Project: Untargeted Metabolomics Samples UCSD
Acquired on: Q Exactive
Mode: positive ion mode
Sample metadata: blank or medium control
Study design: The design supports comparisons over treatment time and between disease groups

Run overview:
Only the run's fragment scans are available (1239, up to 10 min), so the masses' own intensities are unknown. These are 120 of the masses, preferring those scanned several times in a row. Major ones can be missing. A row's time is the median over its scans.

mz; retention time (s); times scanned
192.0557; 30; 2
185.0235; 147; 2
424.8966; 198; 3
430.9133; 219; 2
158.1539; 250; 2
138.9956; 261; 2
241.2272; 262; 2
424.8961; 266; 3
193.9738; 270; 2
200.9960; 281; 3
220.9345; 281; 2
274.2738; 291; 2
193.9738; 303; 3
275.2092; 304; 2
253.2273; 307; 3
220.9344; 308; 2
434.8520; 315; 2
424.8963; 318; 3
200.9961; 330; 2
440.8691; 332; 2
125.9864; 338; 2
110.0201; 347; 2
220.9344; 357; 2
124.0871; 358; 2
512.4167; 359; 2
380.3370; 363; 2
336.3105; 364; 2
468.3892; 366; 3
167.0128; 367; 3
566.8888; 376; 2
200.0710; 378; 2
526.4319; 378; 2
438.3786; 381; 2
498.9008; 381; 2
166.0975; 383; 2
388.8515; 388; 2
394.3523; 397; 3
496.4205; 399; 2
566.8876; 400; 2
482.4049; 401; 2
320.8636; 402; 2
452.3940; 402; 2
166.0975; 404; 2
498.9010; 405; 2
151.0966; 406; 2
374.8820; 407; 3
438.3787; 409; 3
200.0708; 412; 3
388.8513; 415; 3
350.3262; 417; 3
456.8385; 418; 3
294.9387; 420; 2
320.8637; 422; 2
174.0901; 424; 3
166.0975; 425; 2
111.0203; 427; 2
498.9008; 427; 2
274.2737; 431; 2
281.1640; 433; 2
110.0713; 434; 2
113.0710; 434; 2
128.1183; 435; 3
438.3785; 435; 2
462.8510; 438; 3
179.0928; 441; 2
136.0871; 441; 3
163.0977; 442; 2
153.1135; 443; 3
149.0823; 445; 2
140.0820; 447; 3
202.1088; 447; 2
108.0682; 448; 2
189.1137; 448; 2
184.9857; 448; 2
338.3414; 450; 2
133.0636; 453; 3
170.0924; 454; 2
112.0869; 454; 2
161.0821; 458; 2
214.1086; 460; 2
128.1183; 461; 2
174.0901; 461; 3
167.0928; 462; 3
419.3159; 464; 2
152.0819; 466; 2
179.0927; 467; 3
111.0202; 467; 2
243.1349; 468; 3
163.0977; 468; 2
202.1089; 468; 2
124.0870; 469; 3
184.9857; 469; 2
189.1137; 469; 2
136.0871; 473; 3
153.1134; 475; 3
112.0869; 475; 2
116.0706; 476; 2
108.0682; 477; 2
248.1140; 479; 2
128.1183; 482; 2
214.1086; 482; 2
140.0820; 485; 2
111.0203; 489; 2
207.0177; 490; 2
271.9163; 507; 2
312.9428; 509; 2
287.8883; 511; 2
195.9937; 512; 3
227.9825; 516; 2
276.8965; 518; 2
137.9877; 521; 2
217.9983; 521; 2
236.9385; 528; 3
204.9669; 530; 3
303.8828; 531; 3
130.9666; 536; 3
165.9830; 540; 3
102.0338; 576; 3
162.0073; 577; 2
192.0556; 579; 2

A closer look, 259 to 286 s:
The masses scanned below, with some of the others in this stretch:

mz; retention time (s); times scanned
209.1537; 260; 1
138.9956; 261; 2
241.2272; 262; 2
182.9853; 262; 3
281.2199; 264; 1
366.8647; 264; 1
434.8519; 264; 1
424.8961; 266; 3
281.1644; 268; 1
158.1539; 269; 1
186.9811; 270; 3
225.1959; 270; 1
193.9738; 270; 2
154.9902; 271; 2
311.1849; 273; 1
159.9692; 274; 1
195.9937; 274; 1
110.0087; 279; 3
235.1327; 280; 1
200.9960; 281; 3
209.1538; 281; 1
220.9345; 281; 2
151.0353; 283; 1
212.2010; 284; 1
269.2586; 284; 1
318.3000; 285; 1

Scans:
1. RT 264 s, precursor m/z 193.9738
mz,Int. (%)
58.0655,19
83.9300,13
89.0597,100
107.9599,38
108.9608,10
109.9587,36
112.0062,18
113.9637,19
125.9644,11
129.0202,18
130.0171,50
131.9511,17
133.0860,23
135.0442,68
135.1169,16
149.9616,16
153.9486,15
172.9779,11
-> No confident formula. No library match.

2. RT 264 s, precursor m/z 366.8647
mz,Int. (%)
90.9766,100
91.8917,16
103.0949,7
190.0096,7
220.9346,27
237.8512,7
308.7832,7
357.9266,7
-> Likely inorganic or metal-containing ion.

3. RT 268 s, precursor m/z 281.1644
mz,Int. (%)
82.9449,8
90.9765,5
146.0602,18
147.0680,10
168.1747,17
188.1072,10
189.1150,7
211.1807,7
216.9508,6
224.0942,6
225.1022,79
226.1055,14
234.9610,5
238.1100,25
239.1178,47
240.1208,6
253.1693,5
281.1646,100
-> Best ion formula, uncertain: C18H21N2O+.
Peak formulas, by exact mass:
146.0602 C9H8NO+
147.0680 C9H9NO+•
188.1072 C12H14NO+ loss of C6H7N
225.1022 C14H13N2O+ loss of C4H8
238.1100 C15H14N2O+•
239.1178 C15H15N2O+ loss of C3H6
253.1693 C17H21N2+ loss of CO
281.1646 precursor

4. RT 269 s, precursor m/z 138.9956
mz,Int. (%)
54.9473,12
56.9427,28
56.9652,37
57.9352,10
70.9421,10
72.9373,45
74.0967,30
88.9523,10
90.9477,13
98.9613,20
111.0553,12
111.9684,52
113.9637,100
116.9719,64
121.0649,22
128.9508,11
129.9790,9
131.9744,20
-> Likely inorganic or metal-containing ion.

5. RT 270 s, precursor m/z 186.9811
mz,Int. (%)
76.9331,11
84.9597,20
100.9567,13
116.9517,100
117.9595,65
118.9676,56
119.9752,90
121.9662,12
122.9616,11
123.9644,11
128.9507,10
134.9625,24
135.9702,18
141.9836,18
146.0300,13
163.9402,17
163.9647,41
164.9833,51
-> Likely inorganic or metal-containing ion.

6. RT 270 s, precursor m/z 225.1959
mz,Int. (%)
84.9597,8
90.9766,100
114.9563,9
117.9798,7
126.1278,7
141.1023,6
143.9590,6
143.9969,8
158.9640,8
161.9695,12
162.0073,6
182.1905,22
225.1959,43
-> Best ion formula, uncertain: C13H25N2O+. This spectrum alone may not be enough to confirm it. Some main peaks are unassigned, so the spectrum may be mixed.

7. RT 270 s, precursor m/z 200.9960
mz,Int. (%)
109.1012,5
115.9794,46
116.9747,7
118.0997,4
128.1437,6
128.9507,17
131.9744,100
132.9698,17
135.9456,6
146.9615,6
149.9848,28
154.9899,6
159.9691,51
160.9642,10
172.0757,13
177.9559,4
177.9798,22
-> Likely inorganic or metal-containing ion.

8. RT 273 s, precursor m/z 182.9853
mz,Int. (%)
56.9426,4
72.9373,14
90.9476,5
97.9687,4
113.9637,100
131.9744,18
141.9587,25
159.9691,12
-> Likely inorganic or metal-containing ion.

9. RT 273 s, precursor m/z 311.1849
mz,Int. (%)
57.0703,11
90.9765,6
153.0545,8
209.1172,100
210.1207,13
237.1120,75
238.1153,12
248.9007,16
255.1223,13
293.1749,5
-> Likely formula C17H26O5 ([M+H]+, ion C17H27O5+).
Peak formulas, by exact mass:
57.0703 C4H9+
153.0545 C8H9O3+
209.1172 C12H17O3+
237.1120 C13H17O4+ loss of C4H10O
255.1223 C13H19O5+ loss of C4H8
293.1749 C17H25O4+ loss of H2O

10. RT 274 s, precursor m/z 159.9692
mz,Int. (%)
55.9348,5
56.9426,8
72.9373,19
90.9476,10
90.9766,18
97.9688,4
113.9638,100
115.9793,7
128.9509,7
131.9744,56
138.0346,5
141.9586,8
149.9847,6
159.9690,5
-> Likely inorganic or metal-containing ion.

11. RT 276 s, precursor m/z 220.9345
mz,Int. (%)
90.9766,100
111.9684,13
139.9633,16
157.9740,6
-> Likely inorganic or metal-containing ion.

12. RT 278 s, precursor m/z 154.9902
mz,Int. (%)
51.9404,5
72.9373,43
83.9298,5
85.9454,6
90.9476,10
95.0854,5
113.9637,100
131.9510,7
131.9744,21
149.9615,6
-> Likely inorganic or metal-containing ion.

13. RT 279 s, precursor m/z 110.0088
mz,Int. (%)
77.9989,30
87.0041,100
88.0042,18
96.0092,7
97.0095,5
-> Likely magnesium adduct ion: MgC3H4NO2+.

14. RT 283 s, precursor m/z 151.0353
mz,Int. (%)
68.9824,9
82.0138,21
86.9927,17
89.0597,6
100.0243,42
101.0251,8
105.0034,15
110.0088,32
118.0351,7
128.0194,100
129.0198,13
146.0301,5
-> Likely magnesium adduct ion: MgC5H7N2O2+.

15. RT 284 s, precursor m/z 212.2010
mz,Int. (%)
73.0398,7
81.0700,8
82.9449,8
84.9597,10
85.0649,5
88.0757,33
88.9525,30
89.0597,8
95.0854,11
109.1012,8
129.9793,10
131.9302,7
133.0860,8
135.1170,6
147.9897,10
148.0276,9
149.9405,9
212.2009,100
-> Best ion formula, uncertain: C13H26NO+.

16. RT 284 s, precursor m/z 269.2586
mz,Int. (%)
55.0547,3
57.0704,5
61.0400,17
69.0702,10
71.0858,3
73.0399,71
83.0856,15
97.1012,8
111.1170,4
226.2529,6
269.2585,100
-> Likely formula C16H32N2O ([M+H]+, ion C16H33N2O+).
Peak formulas, by exact mass:
55.0547 C4H7+
57.0704 C4H9+
69.0702 C5H9+
71.0858 C5H11+
73.0399 C2H5N2O+
83.0856 C6H11+
97.1012 C7H13+
111.1170 C8H15+
226.2529 C15H32N+ loss of HNCO
269.2585 precursor

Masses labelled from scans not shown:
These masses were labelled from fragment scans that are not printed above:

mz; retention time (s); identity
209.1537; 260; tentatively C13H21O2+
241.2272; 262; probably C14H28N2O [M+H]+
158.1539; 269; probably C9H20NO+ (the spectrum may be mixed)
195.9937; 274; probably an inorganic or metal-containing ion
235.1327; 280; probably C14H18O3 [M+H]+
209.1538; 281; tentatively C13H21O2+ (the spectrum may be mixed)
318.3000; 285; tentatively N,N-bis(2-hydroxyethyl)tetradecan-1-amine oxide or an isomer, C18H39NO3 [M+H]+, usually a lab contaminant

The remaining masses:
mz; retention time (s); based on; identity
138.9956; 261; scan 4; probably an inorganic or metal-containing ion
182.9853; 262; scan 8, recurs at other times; probably an inorganic or metal-containing ion (perhaps background, or a peak's tail)
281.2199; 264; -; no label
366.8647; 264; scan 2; probably an inorganic or metal-containing ion
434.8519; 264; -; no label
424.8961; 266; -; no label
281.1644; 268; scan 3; tentatively C18H21N2O+
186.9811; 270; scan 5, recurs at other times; probably an inorganic or metal-containing ion (perhaps background, or a peak's tail)
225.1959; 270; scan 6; tentatively C13H25N2O+ (the spectrum may be mixed)
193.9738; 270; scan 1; no label
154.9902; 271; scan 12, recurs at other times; probably an inorganic or metal-containing ion (perhaps background, or a peak's tail)
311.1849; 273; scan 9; probably C17H26O5 [M+H]+
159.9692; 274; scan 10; probably an inorganic or metal-containing ion
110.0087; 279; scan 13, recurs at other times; probably a magnesium adduct ion (perhaps background, or a peak's tail)
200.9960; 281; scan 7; probably an inorganic or metal-containing ion
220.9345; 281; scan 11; probably an inorganic or metal-containing ion
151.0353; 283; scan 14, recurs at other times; probably a magnesium adduct ion (perhaps background, or a peak's tail)
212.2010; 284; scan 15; tentatively C13H26NO+
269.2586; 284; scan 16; probably C16H32N2O [M+H]+